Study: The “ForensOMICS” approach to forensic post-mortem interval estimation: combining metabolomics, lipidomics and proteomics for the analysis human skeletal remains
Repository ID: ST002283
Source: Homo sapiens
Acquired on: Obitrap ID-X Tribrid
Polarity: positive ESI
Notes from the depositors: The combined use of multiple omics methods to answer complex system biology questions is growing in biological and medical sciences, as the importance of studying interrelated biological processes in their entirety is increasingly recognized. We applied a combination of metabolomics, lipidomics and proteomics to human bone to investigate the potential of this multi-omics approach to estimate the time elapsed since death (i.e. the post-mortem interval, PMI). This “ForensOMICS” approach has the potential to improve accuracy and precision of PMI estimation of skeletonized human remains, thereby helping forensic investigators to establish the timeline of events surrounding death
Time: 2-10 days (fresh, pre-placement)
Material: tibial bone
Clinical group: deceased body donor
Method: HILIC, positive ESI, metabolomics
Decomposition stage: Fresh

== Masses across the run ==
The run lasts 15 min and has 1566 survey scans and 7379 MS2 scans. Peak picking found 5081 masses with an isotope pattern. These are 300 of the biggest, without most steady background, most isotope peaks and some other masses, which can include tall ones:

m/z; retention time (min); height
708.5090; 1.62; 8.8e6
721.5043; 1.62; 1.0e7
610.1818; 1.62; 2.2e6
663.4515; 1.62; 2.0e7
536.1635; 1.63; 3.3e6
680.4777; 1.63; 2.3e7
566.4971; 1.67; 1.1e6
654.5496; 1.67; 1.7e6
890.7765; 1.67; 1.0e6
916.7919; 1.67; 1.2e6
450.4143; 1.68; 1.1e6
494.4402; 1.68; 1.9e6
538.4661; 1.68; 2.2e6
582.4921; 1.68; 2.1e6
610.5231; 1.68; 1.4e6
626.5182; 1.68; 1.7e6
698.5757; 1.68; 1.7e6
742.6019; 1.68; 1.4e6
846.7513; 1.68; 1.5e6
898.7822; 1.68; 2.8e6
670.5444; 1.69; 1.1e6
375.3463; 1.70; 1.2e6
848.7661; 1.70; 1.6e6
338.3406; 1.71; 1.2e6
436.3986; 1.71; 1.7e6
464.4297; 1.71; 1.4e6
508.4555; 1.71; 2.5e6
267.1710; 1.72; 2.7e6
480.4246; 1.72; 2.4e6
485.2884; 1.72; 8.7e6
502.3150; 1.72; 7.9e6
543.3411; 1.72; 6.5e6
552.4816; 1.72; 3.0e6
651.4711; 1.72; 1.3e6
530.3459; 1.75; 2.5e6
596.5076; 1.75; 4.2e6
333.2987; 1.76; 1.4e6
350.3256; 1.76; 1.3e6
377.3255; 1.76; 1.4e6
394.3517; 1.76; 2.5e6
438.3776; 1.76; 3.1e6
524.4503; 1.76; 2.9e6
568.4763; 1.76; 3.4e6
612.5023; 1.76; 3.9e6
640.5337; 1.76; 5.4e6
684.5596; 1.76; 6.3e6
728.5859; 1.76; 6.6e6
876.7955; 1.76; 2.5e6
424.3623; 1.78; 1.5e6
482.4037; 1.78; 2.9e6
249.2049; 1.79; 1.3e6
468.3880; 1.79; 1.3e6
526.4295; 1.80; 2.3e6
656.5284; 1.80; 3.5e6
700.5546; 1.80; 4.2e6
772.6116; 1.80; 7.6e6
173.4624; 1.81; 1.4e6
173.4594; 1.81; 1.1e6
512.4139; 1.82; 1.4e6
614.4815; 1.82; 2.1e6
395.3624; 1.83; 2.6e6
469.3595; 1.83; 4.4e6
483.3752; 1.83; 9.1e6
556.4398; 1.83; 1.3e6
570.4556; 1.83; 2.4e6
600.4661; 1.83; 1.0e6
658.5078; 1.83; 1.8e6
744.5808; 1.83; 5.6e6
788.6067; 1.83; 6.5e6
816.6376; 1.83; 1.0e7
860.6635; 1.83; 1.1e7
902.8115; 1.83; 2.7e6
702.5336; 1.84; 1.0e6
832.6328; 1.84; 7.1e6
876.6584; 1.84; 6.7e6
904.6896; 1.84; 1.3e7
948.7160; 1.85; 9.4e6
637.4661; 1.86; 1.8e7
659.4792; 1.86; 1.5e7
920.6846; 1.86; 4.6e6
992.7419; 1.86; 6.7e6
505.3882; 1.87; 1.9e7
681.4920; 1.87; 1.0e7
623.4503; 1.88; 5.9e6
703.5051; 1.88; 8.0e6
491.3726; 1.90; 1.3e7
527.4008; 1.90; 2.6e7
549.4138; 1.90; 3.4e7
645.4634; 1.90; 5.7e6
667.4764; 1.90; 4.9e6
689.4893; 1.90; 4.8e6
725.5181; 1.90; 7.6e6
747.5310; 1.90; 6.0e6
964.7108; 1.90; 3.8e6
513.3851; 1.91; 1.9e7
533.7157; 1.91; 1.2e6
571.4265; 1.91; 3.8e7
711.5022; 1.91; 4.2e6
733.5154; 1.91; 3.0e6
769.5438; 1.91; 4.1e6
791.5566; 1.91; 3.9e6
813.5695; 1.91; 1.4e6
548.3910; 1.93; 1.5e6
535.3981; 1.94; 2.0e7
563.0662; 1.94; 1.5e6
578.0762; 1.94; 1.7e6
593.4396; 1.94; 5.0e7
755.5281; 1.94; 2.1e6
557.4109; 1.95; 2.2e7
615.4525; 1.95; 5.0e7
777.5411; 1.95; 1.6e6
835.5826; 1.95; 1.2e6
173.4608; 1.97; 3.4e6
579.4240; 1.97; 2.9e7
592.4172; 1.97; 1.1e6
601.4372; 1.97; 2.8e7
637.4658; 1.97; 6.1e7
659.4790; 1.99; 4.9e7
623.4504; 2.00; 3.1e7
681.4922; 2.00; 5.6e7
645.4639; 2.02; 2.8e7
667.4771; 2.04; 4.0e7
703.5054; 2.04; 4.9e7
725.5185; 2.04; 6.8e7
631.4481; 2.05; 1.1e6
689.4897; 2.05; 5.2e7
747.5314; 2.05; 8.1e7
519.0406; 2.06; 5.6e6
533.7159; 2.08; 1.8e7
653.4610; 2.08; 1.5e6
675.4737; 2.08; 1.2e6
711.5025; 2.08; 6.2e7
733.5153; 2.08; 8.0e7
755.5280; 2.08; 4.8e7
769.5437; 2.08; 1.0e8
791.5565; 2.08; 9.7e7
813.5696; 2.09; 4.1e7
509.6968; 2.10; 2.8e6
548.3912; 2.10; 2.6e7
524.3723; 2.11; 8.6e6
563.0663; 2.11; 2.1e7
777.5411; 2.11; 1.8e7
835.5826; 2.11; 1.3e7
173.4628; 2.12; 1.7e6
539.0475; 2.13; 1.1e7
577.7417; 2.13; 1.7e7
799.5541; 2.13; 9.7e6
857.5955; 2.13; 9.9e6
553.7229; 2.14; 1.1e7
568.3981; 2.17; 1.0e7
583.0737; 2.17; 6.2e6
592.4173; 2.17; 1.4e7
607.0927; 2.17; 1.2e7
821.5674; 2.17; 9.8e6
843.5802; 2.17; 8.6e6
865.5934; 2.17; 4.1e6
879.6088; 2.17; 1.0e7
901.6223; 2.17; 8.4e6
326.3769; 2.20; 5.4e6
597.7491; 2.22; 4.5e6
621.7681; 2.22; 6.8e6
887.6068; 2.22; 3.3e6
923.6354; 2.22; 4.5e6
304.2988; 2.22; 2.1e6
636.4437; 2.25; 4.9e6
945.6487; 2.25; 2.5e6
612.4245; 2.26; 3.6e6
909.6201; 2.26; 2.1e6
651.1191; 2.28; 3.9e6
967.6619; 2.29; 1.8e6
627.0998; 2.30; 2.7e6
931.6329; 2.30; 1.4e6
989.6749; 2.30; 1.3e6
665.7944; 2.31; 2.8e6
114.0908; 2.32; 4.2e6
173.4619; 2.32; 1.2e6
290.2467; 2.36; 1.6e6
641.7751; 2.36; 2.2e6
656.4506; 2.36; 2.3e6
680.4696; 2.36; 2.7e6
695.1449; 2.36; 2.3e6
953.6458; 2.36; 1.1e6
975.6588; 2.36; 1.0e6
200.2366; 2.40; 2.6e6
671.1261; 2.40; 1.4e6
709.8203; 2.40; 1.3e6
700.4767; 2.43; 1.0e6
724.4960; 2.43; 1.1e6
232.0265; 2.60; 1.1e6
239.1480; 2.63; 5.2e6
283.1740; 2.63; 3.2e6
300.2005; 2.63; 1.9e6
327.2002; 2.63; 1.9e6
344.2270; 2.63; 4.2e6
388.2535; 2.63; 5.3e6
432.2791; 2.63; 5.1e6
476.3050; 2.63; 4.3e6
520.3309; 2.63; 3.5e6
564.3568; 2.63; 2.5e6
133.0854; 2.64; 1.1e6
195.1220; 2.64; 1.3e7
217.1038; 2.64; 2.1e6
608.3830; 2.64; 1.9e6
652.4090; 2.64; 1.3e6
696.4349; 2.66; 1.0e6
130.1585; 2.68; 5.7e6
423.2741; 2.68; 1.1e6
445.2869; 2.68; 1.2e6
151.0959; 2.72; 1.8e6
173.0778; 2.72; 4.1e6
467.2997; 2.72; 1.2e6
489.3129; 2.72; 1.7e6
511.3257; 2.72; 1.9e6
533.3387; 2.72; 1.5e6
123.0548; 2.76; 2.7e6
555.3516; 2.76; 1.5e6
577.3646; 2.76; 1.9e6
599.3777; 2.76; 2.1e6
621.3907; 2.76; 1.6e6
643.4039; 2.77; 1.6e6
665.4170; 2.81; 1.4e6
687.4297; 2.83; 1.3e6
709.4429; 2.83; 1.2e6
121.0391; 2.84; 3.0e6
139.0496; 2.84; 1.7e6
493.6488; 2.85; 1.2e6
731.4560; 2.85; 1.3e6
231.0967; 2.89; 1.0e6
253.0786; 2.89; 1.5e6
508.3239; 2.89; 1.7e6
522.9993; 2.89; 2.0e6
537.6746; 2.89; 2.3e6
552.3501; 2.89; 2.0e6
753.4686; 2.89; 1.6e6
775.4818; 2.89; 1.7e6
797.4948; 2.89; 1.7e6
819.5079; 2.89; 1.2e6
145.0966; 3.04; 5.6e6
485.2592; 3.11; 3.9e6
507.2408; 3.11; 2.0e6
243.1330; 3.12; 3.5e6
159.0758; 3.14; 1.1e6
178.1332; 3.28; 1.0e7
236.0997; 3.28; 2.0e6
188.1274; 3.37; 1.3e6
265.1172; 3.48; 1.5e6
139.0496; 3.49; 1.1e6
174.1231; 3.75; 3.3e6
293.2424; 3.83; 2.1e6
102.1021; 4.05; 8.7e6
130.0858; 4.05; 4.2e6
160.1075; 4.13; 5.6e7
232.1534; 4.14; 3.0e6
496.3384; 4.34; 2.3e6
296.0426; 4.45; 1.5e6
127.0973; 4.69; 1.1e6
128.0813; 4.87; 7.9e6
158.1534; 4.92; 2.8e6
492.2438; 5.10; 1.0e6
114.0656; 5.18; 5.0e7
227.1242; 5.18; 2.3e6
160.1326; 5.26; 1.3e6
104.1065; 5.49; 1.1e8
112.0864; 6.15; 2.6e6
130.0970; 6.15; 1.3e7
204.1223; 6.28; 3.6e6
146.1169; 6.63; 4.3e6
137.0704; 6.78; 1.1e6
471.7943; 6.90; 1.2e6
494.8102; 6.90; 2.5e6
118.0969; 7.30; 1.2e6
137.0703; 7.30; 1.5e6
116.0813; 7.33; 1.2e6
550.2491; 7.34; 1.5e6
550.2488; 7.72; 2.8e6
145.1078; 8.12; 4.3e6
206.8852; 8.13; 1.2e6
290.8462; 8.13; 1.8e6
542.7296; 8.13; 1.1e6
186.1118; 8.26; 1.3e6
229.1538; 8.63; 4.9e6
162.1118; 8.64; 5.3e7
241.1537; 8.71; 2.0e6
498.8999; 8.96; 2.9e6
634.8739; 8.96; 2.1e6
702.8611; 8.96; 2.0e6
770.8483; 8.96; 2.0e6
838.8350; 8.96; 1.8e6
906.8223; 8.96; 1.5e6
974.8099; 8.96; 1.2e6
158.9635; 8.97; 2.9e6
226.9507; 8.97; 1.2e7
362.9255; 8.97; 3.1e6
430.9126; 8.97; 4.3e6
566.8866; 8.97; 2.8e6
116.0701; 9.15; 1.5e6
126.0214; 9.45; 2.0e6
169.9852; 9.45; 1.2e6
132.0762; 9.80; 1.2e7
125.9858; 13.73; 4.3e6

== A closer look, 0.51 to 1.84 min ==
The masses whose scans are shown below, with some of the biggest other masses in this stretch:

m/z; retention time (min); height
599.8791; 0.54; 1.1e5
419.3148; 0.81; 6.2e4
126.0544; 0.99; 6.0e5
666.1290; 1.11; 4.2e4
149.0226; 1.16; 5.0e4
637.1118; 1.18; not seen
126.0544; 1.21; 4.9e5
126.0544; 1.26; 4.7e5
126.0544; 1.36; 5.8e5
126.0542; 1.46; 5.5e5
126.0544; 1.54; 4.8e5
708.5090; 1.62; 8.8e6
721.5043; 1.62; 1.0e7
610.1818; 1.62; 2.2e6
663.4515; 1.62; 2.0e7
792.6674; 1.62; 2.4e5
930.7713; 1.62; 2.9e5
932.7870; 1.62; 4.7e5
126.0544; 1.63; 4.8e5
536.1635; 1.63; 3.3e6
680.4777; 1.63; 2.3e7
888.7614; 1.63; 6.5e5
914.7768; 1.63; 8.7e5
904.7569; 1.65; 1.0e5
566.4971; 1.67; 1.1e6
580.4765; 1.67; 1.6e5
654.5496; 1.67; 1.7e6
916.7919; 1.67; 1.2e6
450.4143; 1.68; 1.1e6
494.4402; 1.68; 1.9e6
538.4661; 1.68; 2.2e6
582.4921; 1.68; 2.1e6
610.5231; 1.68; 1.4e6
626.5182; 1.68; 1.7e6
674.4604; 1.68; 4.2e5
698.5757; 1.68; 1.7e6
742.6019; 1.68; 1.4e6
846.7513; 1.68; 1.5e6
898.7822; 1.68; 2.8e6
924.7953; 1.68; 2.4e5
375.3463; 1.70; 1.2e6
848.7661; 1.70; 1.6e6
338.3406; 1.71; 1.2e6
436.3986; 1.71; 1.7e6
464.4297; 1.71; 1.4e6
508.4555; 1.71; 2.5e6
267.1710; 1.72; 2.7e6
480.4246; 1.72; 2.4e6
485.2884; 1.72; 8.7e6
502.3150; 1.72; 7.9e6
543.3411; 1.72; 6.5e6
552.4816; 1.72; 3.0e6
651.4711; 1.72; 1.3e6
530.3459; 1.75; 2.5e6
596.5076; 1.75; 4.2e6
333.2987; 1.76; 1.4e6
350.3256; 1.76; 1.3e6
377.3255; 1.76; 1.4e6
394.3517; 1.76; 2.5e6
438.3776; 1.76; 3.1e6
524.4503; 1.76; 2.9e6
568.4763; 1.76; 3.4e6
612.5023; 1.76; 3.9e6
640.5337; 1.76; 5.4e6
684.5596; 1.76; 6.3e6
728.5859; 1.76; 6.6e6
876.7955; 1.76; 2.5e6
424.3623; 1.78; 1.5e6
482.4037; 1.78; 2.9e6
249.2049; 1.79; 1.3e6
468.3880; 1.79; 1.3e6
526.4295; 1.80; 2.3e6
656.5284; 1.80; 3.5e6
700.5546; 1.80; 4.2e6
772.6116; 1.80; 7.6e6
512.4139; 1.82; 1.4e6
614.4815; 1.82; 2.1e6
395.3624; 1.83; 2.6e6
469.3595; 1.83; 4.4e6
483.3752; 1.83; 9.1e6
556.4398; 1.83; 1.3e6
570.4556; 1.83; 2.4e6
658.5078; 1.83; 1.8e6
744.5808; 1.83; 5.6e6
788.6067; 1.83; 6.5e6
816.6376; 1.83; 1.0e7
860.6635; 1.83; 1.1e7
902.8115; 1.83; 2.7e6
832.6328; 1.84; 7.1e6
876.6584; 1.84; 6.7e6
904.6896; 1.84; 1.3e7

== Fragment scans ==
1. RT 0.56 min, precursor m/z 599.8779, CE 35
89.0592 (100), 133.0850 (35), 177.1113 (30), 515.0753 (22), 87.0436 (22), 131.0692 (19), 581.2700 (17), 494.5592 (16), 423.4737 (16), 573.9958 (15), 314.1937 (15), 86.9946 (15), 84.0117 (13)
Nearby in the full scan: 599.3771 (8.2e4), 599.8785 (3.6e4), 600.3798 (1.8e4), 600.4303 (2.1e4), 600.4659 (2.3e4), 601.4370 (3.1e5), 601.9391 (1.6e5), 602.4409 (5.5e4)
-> Unknown. The spectrum may be mixed.

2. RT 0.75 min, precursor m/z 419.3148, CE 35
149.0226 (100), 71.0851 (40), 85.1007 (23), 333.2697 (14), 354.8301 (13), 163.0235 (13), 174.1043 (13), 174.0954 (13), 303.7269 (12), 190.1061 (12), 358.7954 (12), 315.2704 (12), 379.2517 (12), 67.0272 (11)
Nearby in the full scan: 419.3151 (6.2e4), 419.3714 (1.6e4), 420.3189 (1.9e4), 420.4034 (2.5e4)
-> The ion is C26H43O4+. (p = 0.94).
Annotated peaks: 71.0851 C5H11+ | 85.1007 C6H13+ | 149.0226 C8H5O3+
Structure candidates for C26H42O4 [M+H]+, most likely first: Diisononyl phthalate, CC(C)CCCCCCOC(=O)c1ccccc1C(=O)OCCCCCCC(C)C (0.13) | Octyl decyl phthalate, CCCCCCCCCCOC(=O)c1ccccc1C(=O)OCCCCCCCC (0.04) | Maxacalcitol, C=C1C(=CC=C2CCCC3(C)C2CCC3C(C)OCCC(C)(C)O)CC(O)CC1O (0.04) | other (0.79)

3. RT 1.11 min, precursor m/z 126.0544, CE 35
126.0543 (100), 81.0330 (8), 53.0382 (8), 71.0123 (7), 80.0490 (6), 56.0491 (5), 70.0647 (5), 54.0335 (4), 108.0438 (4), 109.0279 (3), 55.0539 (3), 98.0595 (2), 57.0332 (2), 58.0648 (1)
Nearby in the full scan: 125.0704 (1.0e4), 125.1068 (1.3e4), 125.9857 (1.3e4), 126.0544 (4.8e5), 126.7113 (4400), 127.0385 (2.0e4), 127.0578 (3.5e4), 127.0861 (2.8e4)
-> The ion is C6H8NO2+. (p = 1.00).
Annotated peaks: 53.0382 C4H5+ (loss of C2H3NO2) | 54.0335 C3H4N+ (loss of C3H4O2) | 55.0539 C4H7+ (loss of C2HNO2) | 56.0491 C3H6N+ (loss of C3H2O2) | 57.0332 C3H5O+ (loss of C3H3NO) | 70.0647 C4H8N+ (loss of C2O2) | 71.0123 C3H3O2+ (loss of C3H5N) | 80.0490 C5H6N+ (loss of CH2O2) | 81.0330 C5H5O+ (loss of CH3NO) | 98.0595 C5H8NO+ (loss of CO) | 108.0438 C6H6NO+ (loss of H2O) | 109.0279 C6H5O2+ (loss of NH3) | 126.0543 precursor

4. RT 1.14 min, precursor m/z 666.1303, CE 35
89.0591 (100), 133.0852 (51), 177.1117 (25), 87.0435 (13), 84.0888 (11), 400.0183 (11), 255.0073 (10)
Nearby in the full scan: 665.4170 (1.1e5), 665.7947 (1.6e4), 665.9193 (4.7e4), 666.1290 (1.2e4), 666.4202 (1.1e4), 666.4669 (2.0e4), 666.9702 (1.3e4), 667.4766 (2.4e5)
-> Ranked ion formulas (unconfirmed): C19H33NNaO23+, score 0.25. The spectrum may be mixed.

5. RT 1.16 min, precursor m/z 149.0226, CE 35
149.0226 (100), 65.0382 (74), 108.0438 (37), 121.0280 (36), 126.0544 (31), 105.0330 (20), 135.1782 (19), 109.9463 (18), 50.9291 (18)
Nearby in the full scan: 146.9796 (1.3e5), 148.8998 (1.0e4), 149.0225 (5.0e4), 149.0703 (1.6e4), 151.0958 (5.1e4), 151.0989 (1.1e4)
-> The ion is C8H5O3+. (p = 1.00).
Annotated peaks: 65.0382 C5H5+ (loss of C3O3) | 105.0330 C7H5O+ (loss of CO2) | 121.0280 C7H5O2+ (loss of CO) | 149.0226 precursor

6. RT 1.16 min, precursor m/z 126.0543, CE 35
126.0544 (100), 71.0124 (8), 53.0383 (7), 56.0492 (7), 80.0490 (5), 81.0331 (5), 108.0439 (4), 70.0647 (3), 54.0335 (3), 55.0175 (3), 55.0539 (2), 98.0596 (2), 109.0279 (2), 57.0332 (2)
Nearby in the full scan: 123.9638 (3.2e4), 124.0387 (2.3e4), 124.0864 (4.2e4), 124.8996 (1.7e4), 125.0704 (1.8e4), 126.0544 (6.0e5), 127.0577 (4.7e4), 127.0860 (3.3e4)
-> The ion is C6H8NO2+. (p = 1.00).
Annotated peaks: 53.0383 C4H5+ (loss of C2H3NO2) | 54.0335 C3H4N+ (loss of C3H4O2) | 55.0175 C3H3O+ (loss of C3H5NO) | 55.0539 C4H7+ (loss of C2HNO2) | 56.0492 C3H6N+ (loss of C3H2O2) | 57.0332 C3H5O+ (loss of C3H3NO) | 70.0647 C4H8N+ (loss of C2O2) | 71.0124 C3H3O2+ (loss of C3H5N) | 80.0490 C5H6N+ (loss of CH2O2) | 81.0331 C5H5O+ (loss of CH3NO) | 98.0596 C5H8NO+ (loss of CO) | 108.0439 C6H6NO+ (loss of H2O) | 109.0279 C6H5O2+ (loss of NH3) | 126.0544 precursor

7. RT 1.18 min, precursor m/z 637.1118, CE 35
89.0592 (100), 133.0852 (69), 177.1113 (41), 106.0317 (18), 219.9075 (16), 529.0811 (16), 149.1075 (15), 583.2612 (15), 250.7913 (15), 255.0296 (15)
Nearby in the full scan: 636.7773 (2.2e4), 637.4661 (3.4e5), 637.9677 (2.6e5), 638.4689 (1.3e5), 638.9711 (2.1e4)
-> No confident match or formula.

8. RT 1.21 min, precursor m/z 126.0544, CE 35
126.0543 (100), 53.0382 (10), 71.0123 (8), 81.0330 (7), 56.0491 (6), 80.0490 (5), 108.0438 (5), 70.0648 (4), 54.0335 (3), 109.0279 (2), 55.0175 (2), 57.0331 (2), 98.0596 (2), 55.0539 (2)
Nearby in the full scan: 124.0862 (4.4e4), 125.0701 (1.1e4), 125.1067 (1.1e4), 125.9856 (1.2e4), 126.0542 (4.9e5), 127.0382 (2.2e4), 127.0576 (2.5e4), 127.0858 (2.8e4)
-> The ion is C6H8NO2+. (p = 1.00).
Annotated peaks: 53.0382 C4H5+ (loss of C2H3NO2) | 54.0335 C3H4N+ (loss of C3H4O2) | 55.0175 C3H3O+ (loss of C3H5NO) | 55.0539 C4H7+ (loss of C2HNO2) | 56.0491 C3H6N+ (loss of C3H2O2) | 57.0331 C3H5O+ (loss of C3H3NO) | 70.0648 C4H8N+ (loss of C2O2) | 71.0123 C3H3O2+ (loss of C3H5N) | 80.0490 C5H6N+ (loss of CH2O2) | 81.0330 C5H5O+ (loss of CH3NO) | 98.0596 C5H8NO+ (loss of CO) | 108.0438 C6H6NO+ (loss of H2O) | 109.0279 C6H5O2+ (loss of NH3) | 126.0543 precursor

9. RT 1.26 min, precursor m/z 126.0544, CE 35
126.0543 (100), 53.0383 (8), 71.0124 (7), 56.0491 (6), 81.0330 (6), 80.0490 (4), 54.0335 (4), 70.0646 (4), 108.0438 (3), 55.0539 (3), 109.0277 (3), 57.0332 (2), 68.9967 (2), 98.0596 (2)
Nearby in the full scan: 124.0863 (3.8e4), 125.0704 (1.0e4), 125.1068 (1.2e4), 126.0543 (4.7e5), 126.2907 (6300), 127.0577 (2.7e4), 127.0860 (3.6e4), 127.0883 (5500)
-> The ion is C6H8NO2+. (p = 1.00).
Annotated peaks: 53.0383 C4H5+ (loss of C2H3NO2) | 54.0335 C3H4N+ (loss of C3H4O2) | 55.0539 C4H7+ (loss of C2HNO2) | 56.0491 C3H6N+ (loss of C3H2O2) | 57.0332 C3H5O+ (loss of C3H3NO) | 68.9967 C3HO2+ (loss of C3H7N) | 70.0646 C4H8N+ (loss of C2O2) | 71.0124 C3H3O2+ (loss of C3H5N) | 80.0490 C5H6N+ (loss of CH2O2) | 81.0330 C5H5O+ (loss of CH3NO) | 98.0596 C5H8NO+ (loss of CO) | 108.0438 C6H6NO+ (loss of H2O) | 109.0277 C6H5O2+ (loss of NH3) | 126.0543 precursor

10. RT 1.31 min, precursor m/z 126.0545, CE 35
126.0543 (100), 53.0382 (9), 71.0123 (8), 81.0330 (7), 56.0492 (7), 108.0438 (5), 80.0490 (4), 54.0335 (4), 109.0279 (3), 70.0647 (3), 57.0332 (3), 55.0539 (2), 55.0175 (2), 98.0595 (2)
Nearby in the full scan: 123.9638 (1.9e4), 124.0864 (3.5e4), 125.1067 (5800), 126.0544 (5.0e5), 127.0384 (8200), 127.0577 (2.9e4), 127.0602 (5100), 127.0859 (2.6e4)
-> The ion is C6H8NO2+. (p = 1.00).
Annotated peaks: 53.0382 C4H5+ (loss of C2H3NO2) | 54.0335 C3H4N+ (loss of C3H4O2) | 55.0175 C3H3O+ (loss of C3H5NO) | 55.0539 C4H7+ (loss of C2HNO2) | 56.0492 C3H6N+ (loss of C3H2O2) | 57.0332 C3H5O+ (loss of C3H3NO) | 70.0647 C4H8N+ (loss of C2O2) | 71.0123 C3H3O2+ (loss of C3H5N) | 80.0490 C5H6N+ (loss of CH2O2) | 81.0330 C5H5O+ (loss of CH3NO) | 98.0595 C5H8NO+ (loss of CO) | 108.0438 C6H6NO+ (loss of H2O) | 109.0279 C6H5O2+ (loss of NH3) | 126.0543 precursor

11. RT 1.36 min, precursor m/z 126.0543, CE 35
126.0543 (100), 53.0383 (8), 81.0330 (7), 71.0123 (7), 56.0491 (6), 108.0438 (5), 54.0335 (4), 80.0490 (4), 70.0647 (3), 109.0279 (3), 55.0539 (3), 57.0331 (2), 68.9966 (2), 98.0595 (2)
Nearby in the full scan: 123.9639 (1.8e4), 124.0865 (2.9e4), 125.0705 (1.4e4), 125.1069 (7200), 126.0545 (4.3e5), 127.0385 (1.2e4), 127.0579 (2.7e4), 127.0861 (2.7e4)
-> The ion is C6H8NO2+. (p = 1.00).
Annotated peaks: 53.0383 C4H5+ (loss of C2H3NO2) | 54.0335 C3H4N+ (loss of C3H4O2) | 55.0539 C4H7+ (loss of C2HNO2) | 56.0491 C3H6N+ (loss of C3H2O2) | 57.0331 C3H5O+ (loss of C3H3NO) | 68.9966 C3HO2+ (loss of C3H7N) | 70.0647 C4H8N+ (loss of C2O2) | 71.0123 C3H3O2+ (loss of C3H5N) | 80.0490 C5H6N+ (loss of CH2O2) | 81.0330 C5H5O+ (loss of CH3NO) | 98.0595 C5H8NO+ (loss of CO) | 108.0438 C6H6NO+ (loss of H2O) | 109.0279 C6H5O2+ (loss of NH3) | 126.0543 precursor

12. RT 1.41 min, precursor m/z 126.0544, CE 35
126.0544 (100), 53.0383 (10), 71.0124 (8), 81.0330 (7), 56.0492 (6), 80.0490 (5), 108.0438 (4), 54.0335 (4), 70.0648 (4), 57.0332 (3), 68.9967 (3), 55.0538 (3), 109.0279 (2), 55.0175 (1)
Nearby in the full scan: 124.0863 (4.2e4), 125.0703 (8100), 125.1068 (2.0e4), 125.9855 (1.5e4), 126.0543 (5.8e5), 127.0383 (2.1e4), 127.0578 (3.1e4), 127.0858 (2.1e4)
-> The ion is C6H8NO2+. (p = 1.00).
Annotated peaks: 53.0383 C4H5+ (loss of C2H3NO2) | 54.0335 C3H4N+ (loss of C3H4O2) | 55.0175 C3H3O+ (loss of C3H5NO) | 55.0538 C4H7+ (loss of C2HNO2) | 56.0492 C3H6N+ (loss of C3H2O2) | 57.0332 C3H5O+ (loss of C3H3NO) | 68.9967 C3HO2+ (loss of C3H7N) | 70.0648 C4H8N+ (loss of C2O2) | 71.0124 C3H3O2+ (loss of C3H5N) | 80.0490 C5H6N+ (loss of CH2O2) | 81.0330 C5H5O+ (loss of CH3NO) | 108.0438 C6H6NO+ (loss of H2O) | 109.0279 C6H5O2+ (loss of NH3) | 126.0544 precursor

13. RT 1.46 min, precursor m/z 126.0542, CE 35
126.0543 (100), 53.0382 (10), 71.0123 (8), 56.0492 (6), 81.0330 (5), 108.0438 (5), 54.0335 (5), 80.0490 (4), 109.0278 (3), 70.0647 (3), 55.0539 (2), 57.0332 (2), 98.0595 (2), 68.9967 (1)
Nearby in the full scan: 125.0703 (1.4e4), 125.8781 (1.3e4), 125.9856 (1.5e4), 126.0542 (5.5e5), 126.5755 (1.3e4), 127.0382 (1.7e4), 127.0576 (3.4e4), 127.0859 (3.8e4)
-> The ion is C6H8NO2+. (p = 1.00).
Annotated peaks: 53.0382 C4H5+ (loss of C2H3NO2) | 54.0335 C3H4N+ (loss of C3H4O2) | 55.0539 C4H7+ (loss of C2HNO2) | 56.0492 C3H6N+ (loss of C3H2O2) | 57.0332 C3H5O+ (loss of C3H3NO) | 68.9967 C3HO2+ (loss of C3H7N) | 70.0647 C4H8N+ (loss of C2O2) | 71.0123 C3H3O2+ (loss of C3H5N) | 80.0490 C5H6N+ (loss of CH2O2) | 81.0330 C5H5O+ (loss of CH3NO) | 98.0595 C5H8NO+ (loss of CO) | 108.0438 C6H6NO+ (loss of H2O) | 109.0278 C6H5O2+ (loss of NH3) | 126.0543 precursor

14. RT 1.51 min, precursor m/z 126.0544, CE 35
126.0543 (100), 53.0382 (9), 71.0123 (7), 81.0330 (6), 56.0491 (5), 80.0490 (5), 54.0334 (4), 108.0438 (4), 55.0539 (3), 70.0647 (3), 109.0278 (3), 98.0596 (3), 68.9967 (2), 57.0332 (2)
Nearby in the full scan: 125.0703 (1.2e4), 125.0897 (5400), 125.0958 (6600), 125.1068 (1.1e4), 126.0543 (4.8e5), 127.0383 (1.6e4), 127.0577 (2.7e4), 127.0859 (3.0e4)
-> The ion is C6H8NO2+. (p = 1.00).
Annotated peaks: 53.0382 C4H5+ (loss of C2H3NO2) | 54.0334 C3H4N+ (loss of C3H4O2) | 55.0539 C4H7+ (loss of C2HNO2) | 56.0491 C3H6N+ (loss of C3H2O2) | 57.0332 C3H5O+ (loss of C3H3NO) | 68.9967 C3HO2+ (loss of C3H7N) | 70.0647 C4H8N+ (loss of C2O2) | 71.0123 C3H3O2+ (loss of C3H5N) | 80.0490 C5H6N+ (loss of CH2O2) | 81.0330 C5H5O+ (loss of CH3NO) | 98.0596 C5H8NO+ (loss of CO) | 108.0438 C6H6NO+ (loss of H2O) | 109.0278 C6H5O2+ (loss of NH3) | 126.0543 precursor

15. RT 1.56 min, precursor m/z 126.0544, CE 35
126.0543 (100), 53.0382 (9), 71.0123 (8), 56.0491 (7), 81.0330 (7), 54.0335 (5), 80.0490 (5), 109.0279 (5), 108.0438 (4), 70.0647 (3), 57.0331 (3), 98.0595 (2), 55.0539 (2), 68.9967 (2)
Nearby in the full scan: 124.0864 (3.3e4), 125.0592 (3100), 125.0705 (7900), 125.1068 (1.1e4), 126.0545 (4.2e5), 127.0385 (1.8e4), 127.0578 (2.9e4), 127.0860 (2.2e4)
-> The ion is C6H8NO2+. (p = 1.00).
Annotated peaks: 53.0382 C4H5+ (loss of C2H3NO2) | 54.0335 C3H4N+ (loss of C3H4O2) | 55.0539 C4H7+ (loss of C2HNO2) | 56.0491 C3H6N+ (loss of C3H2O2) | 57.0331 C3H5O+ (loss of C3H3NO) | 68.9967 C3HO2+ (loss of C3H7N) | 70.0647 C4H8N+ (loss of C2O2) | 71.0123 C3H3O2+ (loss of C3H5N) | 80.0490 C5H6N+ (loss of CH2O2) | 81.0330 C5H5O+ (loss of CH3NO) | 98.0595 C5H8NO+ (loss of CO) | 108.0438 C6H6NO+ (loss of H2O) | 109.0279 C6H5O2+ (loss of NH3) | 126.0543 precursor

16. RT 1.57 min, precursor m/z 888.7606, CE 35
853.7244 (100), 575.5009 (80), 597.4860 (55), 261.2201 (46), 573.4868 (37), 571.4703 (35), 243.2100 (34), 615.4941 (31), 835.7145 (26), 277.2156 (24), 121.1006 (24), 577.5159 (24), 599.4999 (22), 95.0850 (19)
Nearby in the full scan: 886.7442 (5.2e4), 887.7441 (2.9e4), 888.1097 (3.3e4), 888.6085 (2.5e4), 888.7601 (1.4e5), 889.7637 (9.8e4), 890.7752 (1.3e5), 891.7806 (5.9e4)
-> The ion is C55H102NO7+. This ion alone may not settle the call. (p = 0.90).
Annotated peaks: 95.0850 C7H11+ | 121.1006 C9H13+ | 243.2100 C18H27+ | 261.2201 C18H29O+ | 277.2156 C18H29O2+ | 571.4703 C37H63O4+ | 573.4868 C37H65O4+ | 575.5009 C37H67O4+ | 577.5159 C37H69O4+ | 599.4999 C39H67O4+ | 615.4941 C39H67O5+ | 835.7145 C55H95O5+ (loss of 2 H2O + NH3) | 853.7244 C55H97O6+ (loss of H2O + NH3)

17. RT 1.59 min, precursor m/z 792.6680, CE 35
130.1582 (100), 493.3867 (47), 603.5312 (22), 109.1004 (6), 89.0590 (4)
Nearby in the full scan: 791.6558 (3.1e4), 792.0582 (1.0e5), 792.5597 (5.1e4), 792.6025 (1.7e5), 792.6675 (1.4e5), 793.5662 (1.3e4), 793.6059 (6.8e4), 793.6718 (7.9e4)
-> The ion is C48H90NO7+. (p = 0.96).
Annotated peaks: 109.1004 C8H13+ | 493.3867 C30H53O5+ | 603.5312 C39H71O4+ (loss of C9H19NO3)

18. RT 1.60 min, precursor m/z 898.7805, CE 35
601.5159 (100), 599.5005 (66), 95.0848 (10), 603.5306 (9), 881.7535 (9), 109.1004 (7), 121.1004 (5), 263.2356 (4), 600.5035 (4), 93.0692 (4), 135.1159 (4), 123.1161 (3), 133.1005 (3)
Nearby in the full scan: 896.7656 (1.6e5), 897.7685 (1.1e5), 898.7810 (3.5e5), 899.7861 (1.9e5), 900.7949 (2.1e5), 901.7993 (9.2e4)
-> [M+NH4]+ of TG 54:5, C57H100O6 (rule-based lipid annotation).
Annotated peaks: 95.0848 C7H11+ | 109.1004 C8H13+ | 121.1004 C9H13+ | 263.2356 C18H31O+ | 599.5005 C39H67O4+ | 601.5159 C39H69O4+ | 603.5306 C39H71O4+ | 881.7535 C57H101O6+ (loss of NH3)

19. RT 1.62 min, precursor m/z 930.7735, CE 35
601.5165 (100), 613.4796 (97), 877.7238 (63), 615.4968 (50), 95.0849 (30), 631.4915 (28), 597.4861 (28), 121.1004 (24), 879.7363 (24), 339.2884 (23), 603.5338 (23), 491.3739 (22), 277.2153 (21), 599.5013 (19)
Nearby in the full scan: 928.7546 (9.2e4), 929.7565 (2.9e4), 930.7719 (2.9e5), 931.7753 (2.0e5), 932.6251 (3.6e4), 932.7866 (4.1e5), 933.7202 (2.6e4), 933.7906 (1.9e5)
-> The ion is C57H104NO8+. (p = 0.95).
Annotated peaks: 95.0849 C7H11+ | 121.1004 C9H13+ | 277.2153 C18H29O2+ | 339.2884 C21H39O3+ | 491.3739 C33H49NO2+• | 597.4861 C39H65O4+ | 599.5013 C39H67O4+ | 601.5165 C39H69O4+ | 603.5338 C39H71O4+ | 613.4796 C39H65O5+ | 615.4968 C39H67O5+ | 631.4915 C39H67O6+ | 877.7238 C57H97O6+ (loss of 2 H2O + NH3)

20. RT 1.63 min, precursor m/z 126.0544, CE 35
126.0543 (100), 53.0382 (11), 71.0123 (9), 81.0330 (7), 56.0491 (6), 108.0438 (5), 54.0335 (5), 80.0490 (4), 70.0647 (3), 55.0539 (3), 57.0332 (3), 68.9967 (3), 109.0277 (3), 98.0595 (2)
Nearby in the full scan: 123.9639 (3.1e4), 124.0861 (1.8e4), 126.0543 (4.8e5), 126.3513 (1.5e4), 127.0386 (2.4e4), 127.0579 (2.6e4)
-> C6H8NO2+; most likely C6H7NO2 as [M+H]+. No structure assigned. (p = 0.99).
Annotated peaks: 53.0382 C4H5+ (loss of C2H3NO2) | 54.0335 C3H4N+ (loss of C3H4O2) | 55.0539 C4H7+ (loss of C2HNO2) | 56.0491 C3H6N+ (loss of C3H2O2) | 57.0332 C3H5O+ (loss of C3H3NO) | 68.9967 C3HO2+ (loss of C3H7N) | 70.0647 C4H8N+ (loss of C2O2) | 71.0123 C3H3O2+ (loss of C3H5N) | 80.0490 C5H6N+ (loss of CH2O2) | 81.0330 C5H5O+ (loss of CH3NO) | 98.0595 C5H8NO+ (loss of CO) | 108.0438 C6H6NO+ (loss of H2O) | 109.0277 C6H5O2+ (loss of NH3) | 126.0543 precursor
Structure candidates for C6H7NO2 [M+H]+, most likely first: 2-methyl-4H-1,4-oxazepin-5-one, CC1=CNC(=O)C=CO1 (0.06) | Cc1occc(=O)c1N (in silico) (0.04) | Cc1c(N)occc1=O (in silico) (0.03) | other (0.87)

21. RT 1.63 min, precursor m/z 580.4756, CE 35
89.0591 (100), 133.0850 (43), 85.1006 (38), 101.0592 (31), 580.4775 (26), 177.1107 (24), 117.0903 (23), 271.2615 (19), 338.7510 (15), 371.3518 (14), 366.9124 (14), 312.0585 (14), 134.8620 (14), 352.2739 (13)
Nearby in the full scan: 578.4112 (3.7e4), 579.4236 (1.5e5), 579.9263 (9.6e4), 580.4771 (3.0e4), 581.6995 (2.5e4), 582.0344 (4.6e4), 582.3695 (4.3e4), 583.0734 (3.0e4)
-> The ion is C31H66NO8+. (p = 0.91).
Annotated peaks: 85.1006 C6H13+ | 101.0592 C5H9O2+ | 117.0903 C6H13O2+ | 271.2615 C17H35O2+ | 580.4775 precursor

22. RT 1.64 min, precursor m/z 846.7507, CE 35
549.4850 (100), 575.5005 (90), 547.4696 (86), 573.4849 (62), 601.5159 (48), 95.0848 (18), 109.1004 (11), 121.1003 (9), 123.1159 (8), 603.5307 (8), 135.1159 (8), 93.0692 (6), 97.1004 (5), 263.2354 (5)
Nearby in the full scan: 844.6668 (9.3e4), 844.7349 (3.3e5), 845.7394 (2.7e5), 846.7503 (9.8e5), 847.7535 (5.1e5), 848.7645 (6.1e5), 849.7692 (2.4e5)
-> Level 3: TG 50:3 | C53H96O6 | [M+NH4]+.
Annotated peaks: 93.0692 C7H9+ | 95.0848 C7H11+ | 97.1004 C7H13+ | 109.1004 C8H13+ | 121.1003 C9H13+ | 123.1159 C9H15+ | 135.1159 C10H15+ | 263.2354 C18H31O+ | 547.4696 C35H63O4+ | 549.4850 C35H65O4+ | 573.4849 C37H65O4+ | 575.5005 C37H67O4+ | 601.5159 C39H69O4+ | 603.5307 C39H71O4+

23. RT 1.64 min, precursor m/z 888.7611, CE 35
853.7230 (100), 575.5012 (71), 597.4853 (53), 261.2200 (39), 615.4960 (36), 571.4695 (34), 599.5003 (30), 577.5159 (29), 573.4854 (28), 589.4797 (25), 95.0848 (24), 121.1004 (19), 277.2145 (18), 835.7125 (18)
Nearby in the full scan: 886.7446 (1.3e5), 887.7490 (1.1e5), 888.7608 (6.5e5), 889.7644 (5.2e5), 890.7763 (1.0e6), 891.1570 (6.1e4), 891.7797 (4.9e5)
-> The ion is C55H102NO7+. This ion alone may not settle the call. (p = 0.96).
Annotated peaks: 95.0848 C7H11+ | 121.1004 C9H13+ | 261.2200 C18H29O+ | 277.2145 C18H29O2+ | 571.4695 C37H63O4+ | 573.4854 C37H65O4+ | 575.5012 C37H67O4+ | 577.5159 C37H69O4+ | 589.4797 C37H65O5+ | 599.5003 C39H67O4+ | 615.4960 C39H67O5+ | 835.7125 C55H95O5+ (loss of 2 H2O + NH3) | 853.7230 C55H97O6+ (loss of H2O + NH3)

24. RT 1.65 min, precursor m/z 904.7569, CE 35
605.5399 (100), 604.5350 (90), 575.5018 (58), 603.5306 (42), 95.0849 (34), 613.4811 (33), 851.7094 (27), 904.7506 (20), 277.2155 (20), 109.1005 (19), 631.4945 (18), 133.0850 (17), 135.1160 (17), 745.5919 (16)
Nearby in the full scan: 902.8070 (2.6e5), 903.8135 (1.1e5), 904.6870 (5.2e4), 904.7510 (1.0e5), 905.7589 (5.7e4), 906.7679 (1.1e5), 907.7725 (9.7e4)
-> Best ion formula, uncertain: C55H102NO8+. (p = 0.56).
Annotated peaks: 95.0849 C7H11+ | 109.1005 C8H13+ | 135.1160 C10H15+ | 277.2155 C18H29O2+ | 575.5018 C37H67O4+ | 603.5306 C39H71O4+ | 745.5919 C46H81O7+ (loss of C9H21NO) | 851.7094 C55H95O6+ (loss of 2 H2O + NH3) | 904.7506 precursor

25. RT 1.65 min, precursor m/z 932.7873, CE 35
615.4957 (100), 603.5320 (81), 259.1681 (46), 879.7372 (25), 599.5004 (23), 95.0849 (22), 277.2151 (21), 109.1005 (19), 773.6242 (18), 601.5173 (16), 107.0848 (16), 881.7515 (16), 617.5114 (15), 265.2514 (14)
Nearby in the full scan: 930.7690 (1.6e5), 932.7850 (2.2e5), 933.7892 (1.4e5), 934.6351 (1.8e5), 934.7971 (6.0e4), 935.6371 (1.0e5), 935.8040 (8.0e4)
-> Best ion formula, uncertain: C57H106NO8+.
Annotated peaks: 95.0849 C7H11+ | 107.0848 C8H11+ | 109.1005 C8H13+ | 259.1681 C17H23O2+ | 265.2514 C18H33O+ | 277.2151 C18H29O2+ | 599.5004 C39H67O4+ | 601.5173 C39H69O4+ | 603.5320 C39H71O4+ | 615.4957 C39H67O5+ | 617.5114 C39H69O5+ | 773.6242 C48H85O7+ (loss of C9H21NO) | 879.7372 C57H99O6+ (loss of 2 H2O + NH3)

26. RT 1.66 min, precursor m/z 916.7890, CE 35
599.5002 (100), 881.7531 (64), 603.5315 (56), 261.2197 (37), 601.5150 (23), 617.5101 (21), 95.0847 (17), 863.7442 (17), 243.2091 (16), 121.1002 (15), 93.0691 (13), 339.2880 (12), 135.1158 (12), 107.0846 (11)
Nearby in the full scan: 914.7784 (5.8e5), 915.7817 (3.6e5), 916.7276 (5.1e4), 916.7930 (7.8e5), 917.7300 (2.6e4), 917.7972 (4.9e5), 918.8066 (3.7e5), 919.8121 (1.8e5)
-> Level 3: C57H102O7 | [M+NH4]+ | TG 54:4;O or isomer. Only the total of carbons and double bonds is known.
Annotated peaks: 121.1002 C9H13+ | 135.1158 C10H15+ | 243.2091 C18H27+ | 261.2197 C18H29O+ | 339.2880 C21H39O3+ | 599.5002 C39H67O4+ | 601.5150 C39H69O4+ | 603.5315 C39H71O4+ | 617.5101 C39H69O5+ | 863.7442 C57H99O5+ (loss of 2 H2O + NH3) | 881.7531 C57H101O6+ (loss of H2O + NH3)

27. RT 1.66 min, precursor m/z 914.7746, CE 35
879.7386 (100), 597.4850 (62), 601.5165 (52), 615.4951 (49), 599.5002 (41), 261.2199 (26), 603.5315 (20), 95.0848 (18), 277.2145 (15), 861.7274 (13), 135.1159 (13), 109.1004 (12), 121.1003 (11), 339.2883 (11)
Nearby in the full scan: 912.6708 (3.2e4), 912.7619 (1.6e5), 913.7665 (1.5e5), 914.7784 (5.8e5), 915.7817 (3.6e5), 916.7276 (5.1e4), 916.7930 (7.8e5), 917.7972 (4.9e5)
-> [M+NH4]+ of C57H100O7. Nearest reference: TG 54:5;O; the fit is partial.
Annotated peaks: 135.1159 C10H15+ | 261.2199 C18H29O+ | 277.2145 C18H29O2+ | 339.2883 C21H39O3+ | 597.4850 C39H65O4+ | 599.5002 C39H67O4+ | 861.7274 C57H97O5+ (loss of 2 H2O + NH3) | 879.7386 C57H99O6+ (loss of H2O + NH3)

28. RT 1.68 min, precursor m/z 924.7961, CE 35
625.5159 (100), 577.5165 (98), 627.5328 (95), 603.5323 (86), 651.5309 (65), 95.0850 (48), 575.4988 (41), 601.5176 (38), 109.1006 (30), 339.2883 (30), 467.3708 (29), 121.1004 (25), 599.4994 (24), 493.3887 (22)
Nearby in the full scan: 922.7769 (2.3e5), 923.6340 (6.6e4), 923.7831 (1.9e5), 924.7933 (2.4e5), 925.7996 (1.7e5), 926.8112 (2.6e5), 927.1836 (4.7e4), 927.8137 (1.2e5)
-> The ion is C59H106NO6+. (p = 0.99).
Annotated peaks: 95.0850 C7H11+ | 109.1006 C8H13+ | 121.1004 C9H13+ | 339.2883 C21H39O3+ | 467.3708 C28H51O5+ | 493.3887 C33H51NO2+• | 575.4988 C37H67O4+ | 577.5165 C37H69O4+ | 599.4994 C39H67O4+ | 601.5176 C39H69O4+ | 603.5323 C39H71O4+ | 625.5159 C41H69O4+ | 627.5328 C41H71O4+ | 651.5309 C43H71O4+

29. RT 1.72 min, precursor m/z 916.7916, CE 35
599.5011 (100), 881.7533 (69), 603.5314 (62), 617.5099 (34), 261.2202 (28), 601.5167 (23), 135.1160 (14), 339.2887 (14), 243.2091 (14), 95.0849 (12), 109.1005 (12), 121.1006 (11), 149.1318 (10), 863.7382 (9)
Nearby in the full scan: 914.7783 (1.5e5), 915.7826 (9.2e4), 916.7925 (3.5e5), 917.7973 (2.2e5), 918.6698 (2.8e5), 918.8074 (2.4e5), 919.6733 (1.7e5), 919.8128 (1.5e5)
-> C57H102O7, [M+NH4]+: TG 54:4;O or an isomer (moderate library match).
Annotated peaks: 121.1006 C9H13+ | 135.1160 C10H15+ | 149.1318 C11H17+ | 243.2091 C18H27+ | 261.2202 C18H29O+ | 339.2887 C21H39O3+ | 599.5011 C39H67O4+ | 601.5167 C39H69O4+ | 603.5314 C39H71O4+ | 617.5099 C39H69O5+ | 881.7533 C57H101O6+ (loss of H2O + NH3)

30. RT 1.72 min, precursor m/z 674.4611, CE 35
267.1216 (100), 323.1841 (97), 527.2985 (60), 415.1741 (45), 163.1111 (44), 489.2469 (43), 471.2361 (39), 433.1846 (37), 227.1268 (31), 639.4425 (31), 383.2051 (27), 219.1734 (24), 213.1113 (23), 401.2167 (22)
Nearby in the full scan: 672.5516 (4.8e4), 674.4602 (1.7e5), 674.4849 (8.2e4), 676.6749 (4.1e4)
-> The ion is C39H64NO8+. (p = 0.94).
Annotated peaks: 163.1111 C11H15O+ | 213.1113 C11H17O4+ | 219.1734 C15H23O+ | 227.1268 C12H19O4+ | 267.1216 C14H19O5+ | 323.1841 C18H27O5+ | 383.2051 C20H31O7+ | 401.2167 C23H31NO5+• | 433.1846 C23H29O8+ | 489.2469 C27H37O8+ (loss of C12H27N)

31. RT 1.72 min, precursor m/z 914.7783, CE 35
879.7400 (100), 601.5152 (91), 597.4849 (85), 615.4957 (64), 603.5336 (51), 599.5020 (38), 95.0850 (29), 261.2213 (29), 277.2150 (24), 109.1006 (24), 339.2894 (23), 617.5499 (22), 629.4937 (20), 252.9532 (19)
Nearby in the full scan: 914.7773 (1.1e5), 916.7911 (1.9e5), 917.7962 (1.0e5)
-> The ion is C57H104NO7+. (p = 0.90). Likely class: Glycerolipids.
Annotated peaks: 95.0850 C7H11+ | 109.1006 C8H13+ | 277.2150 C18H29O2+ | 339.2894 C24H37N+• | 597.4849 C39H65O4+ | 599.5020 C39H67O4+ | 601.5152 C39H69O4+ | 603.5336 C39H71O4+ | 615.4957 C39H67O5+ | 879.7400 C57H99O6+ (loss of H2O + NH3)

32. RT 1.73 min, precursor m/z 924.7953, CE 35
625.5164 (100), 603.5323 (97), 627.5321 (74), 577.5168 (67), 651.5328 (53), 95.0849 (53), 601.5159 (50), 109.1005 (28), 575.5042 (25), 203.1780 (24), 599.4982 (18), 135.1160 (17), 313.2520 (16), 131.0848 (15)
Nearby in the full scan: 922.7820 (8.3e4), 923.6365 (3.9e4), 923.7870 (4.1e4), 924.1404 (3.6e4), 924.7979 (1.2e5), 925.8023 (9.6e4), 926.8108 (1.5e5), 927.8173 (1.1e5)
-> The ion is C59H106NO6+. (p = 1.00).
Annotated peaks: 95.0849 C7H11+ | 109.1005 C8H13+ | 131.0848 C10H11+ | 135.1160 C10H15+ | 203.1780 C15H23+ | 313.2520 C22H33O+ | 575.5042 C40H65NO+• | 577.5168 C37H69O4+ | 599.4982 C39H67O4+ | 601.5159 C39H69O4+ | 603.5323 C39H71O4+ | 625.5164 C41H69O4+ | 627.5321 C41H71O4+ | 651.5328 C43H71O4+

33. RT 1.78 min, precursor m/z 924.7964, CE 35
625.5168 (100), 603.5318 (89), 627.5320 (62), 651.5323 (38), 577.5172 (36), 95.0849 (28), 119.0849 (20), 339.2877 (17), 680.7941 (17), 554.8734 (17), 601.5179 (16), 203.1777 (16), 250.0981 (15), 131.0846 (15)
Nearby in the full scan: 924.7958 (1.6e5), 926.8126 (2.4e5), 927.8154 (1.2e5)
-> C59H106NO6+; most likely C59H102O6 as [M+NH4]+. No structure assigned. (p = 0.98).
Annotated peaks: 95.0849 C7H11+ | 119.0849 C9H11+ | 131.0846 C10H11+ | 203.1777 C15H23+ | 250.0981 C17H14O2+• | 339.2877 C21H39O3+ | 577.5172 C37H69O4+ | 601.5179 C39H69O4+ | 603.5318 C39H71O4+ | 625.5168 C41H69O4+ | 627.5320 C41H71O4+ | 651.5323 C43H71O4+

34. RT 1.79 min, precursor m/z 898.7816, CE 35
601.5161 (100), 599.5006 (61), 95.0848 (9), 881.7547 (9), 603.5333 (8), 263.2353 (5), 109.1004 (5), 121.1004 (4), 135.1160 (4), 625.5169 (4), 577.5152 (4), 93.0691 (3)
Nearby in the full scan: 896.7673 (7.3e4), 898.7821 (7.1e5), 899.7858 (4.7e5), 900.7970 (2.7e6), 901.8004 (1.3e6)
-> C57H104NO6+; most likely C57H100O6 as [M+NH4]+. No structure assigned. (p = 0.99).
Annotated peaks: 95.0848 C7H11+ | 109.1004 C8H13+ | 121.1004 C9H13+ | 135.1160 C10H15+ | 263.2353 C18H31O+ | 599.5006 C39H67O4+ | 601.5161 C39H69O4+ | 603.5333 C39H71O4+ | 881.7547 C57H101O6+ (loss of NH3)

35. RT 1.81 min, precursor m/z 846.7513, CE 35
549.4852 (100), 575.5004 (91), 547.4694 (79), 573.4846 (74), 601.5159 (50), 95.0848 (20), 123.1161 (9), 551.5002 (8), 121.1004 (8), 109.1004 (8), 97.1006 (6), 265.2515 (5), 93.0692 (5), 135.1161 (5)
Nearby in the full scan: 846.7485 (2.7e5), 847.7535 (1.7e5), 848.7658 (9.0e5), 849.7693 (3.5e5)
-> Level 3: TG 50:3 | C53H96O6 | [M+NH4]+. Sum composition; the individual chains are not resolved.
Annotated peaks: 93.0692 C7H9+ | 95.0848 C7H11+ | 97.1006 C7H13+ | 109.1004 C8H13+ | 121.1004 C9H13+ | 123.1161 C9H15+ | 135.1161 C10H15+ | 265.2515 C18H33O+ | 547.4694 C35H63O4+ | 549.4852 C35H65O4+ | 551.5002 C35H67O4+ | 573.4846 C37H65O4+ | 575.5004 C37H67O4+ | 601.5159 C39H69O4+

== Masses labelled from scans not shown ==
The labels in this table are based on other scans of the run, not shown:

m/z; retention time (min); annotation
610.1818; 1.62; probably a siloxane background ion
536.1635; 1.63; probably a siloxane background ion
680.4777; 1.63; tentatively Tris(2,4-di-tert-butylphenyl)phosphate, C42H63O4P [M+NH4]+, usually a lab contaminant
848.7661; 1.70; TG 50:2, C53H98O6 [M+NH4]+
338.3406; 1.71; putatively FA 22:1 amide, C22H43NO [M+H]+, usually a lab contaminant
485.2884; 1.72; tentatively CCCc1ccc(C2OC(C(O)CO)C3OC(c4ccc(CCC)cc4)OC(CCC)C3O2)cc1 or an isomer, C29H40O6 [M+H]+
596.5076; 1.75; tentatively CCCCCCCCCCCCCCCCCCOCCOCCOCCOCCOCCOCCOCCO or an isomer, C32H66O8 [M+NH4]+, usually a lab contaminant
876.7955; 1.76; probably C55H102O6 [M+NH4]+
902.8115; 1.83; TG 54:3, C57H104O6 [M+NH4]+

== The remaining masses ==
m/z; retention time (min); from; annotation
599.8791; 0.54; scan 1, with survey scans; probably an isotope peak of 599.3777
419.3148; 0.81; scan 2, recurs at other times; C26H43O4+ (perhaps background, or a peak's tail)
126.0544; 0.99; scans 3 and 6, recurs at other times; C6H8NO2+ (perhaps background, or a peak's tail)
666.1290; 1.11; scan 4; unknown
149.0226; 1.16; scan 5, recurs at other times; C8H5O3+ (perhaps background, or a peak's tail)
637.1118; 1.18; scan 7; unknown
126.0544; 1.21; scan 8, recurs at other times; C6H8NO2+ (perhaps background, or a peak's tail)
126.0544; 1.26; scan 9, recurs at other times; C6H8NO2+ (perhaps background, or a peak's tail)
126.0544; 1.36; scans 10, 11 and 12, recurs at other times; C6H8NO2+ (perhaps background, or a peak's tail)
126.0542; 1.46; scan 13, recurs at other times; C6H8NO2+ (perhaps background, or a peak's tail)
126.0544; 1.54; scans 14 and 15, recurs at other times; C6H8NO2+ (perhaps background, or a peak's tail)
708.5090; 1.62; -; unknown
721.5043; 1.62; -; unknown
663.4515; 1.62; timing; probably [M+H]+ of the molecule that gives 680.4777 (tentatively Tris(2,4-di-tert-butylphenyl)phosphate), usually a lab contaminant
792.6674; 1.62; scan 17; C48H90NO7+
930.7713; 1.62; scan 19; C57H104NO8+
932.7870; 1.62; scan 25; tentatively C57H106NO8+
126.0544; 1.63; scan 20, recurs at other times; probably C6H7NO2 [M+H]+ (perhaps background, or a peak's tail)
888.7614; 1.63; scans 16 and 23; probably C55H102NO7+
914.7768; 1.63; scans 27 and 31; tentatively TG 54:5;O or an isomer, C57H100O7 [M+NH4]+
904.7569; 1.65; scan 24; tentatively C55H102NO8+
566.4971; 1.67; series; probably an ethoxylated polymer, in a series with steps of C2H4O
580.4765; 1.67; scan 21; C31H66NO8+
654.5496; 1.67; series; probably an ethoxylated polymer, in a series with steps of C2H4O
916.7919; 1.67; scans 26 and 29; tentatively TG 54:4;O or an isomer, C57H102O7 [M+NH4]+
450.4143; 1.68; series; probably an ethoxylated polymer, in a series with steps of C2H4O
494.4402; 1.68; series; probably an ethoxylated polymer, in a series with steps of C2H4O
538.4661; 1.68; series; probably an ethoxylated polymer, in a series with steps of C2H4O
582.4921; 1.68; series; probably an ethoxylated polymer, in a series with steps of C2H4O
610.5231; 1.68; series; probably an ethoxylated polymer, in a series with steps of C2H4O
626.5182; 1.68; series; probably an ethoxylated polymer, in a series with steps of C2H4O
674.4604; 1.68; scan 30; C39H64NO8+
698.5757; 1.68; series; probably an ethoxylated polymer, in a series with steps of C2H4O
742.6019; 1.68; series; probably an ethoxylated polymer, in a series with steps of C2H4O
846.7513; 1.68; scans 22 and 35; TG 50:3, C53H96O6 [M+NH4]+
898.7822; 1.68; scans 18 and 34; TG 54:5, C57H100O6 [M+NH4]+
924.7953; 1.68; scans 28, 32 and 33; probably C59H102O6 [M+NH4]+
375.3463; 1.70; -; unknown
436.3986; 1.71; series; probably an ethoxylated polymer, in a series with steps of C2H4O
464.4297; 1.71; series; probably an ethoxylated polymer, in a series with steps of C2H4O
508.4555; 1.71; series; probably an ethoxylated polymer, in a series with steps of C2H4O
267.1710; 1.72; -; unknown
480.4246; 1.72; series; probably an ethoxylated polymer, in a series with steps of C2H4O
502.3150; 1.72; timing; probably [M+NH4]+ of the molecule that gives 485.2884 (C29H40O6)
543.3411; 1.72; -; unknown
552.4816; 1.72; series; probably an ethoxylated polymer, in a series with steps of C2H4O
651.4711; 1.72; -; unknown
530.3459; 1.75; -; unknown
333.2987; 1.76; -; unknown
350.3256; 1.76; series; probably an ethoxylated polymer, in a series with steps of C2H4O
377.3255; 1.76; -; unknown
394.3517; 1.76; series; probably an ethoxylated polymer, in a series with steps of C2H4O
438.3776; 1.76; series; probably an ethoxylated polymer, in a series with steps of C2H4O
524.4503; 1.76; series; probably an ethoxylated polymer, in a series with steps of C2H4O
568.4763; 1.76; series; probably an ethoxylated polymer, in a series with steps of C2H4O
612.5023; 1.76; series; probably an ethoxylated polymer, in a series with steps of C2H4O
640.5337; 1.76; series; probably an ethoxylated polymer, in a series with steps of C2H4O
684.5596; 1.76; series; probably an ethoxylated polymer, in a series with steps of C2H4O
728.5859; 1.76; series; probably an ethoxylated polymer, in a series with steps of C2H4O
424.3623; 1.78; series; probably an ethoxylated polymer, in a series with steps of C2H4O
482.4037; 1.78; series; probably an ethoxylated polymer, in a series with steps of C2H4O
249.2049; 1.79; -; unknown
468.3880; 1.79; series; probably an ethoxylated polymer, in a series with steps of C2H4O
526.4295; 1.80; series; probably an ethoxylated polymer, in a series with steps of C2H4O
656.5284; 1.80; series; probably an ethoxylated polymer, in a series with steps of C2H4O
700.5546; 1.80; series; probably an ethoxylated polymer, in a series with steps of C2H4O
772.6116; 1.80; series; probably an ethoxylated polymer, in a series with steps of C2H4O
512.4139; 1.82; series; probably an ethoxylated polymer, in a series with steps of C2H4O
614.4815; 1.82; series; probably an ethoxylated polymer, in a series with steps of C2H4O
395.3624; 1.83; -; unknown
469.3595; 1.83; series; probably an ethoxylated polymer, in a series with steps of C2H4O
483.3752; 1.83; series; probably an ethoxylated polymer, in a series with steps of C2H4O
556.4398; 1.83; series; probably an ethoxylated polymer, in a series with steps of C2H4O
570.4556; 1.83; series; probably an ethoxylated polymer, in a series with steps of C2H4O
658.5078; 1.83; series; probably an ethoxylated polymer, in a series with steps of C2H4O
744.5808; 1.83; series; probably an ethoxylated polymer, in a series with steps of C2H4O
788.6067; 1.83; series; probably an ethoxylated polymer, in a series with steps of C2H4O
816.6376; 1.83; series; probably an ethoxylated polymer, in a series with steps of C2H4O
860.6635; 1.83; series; probably an ethoxylated polymer, in a series with steps of C2H4O
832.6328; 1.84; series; probably an ethoxylated polymer, in a series with steps of C2H4O
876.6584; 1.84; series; probably an ethoxylated polymer, in a series with steps of C2H4O
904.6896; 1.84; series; probably an ethoxylated polymer, in a series with steps of C2H4O

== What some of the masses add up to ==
- At 1.63 min, 2 masses probably come from one molecule, tentatively Tris(2,4-di-tert-butylphenyl)phosphate (C42H63O4P), usually a lab contaminant: 680.4777 [M+NH4]+ and 663.4515 [M+H]+.
- At 1.72 min, 2 masses probably come from one molecule, tentatively CCCc1ccc(C2OC(C(O)CO)C3OC(c4ccc(CCC)cc4)OC(CCC)C3O2)cc1 or an isomer (C29H40O6): 485.2884 [M+H]+ and 502.3150 [M+NH4]+.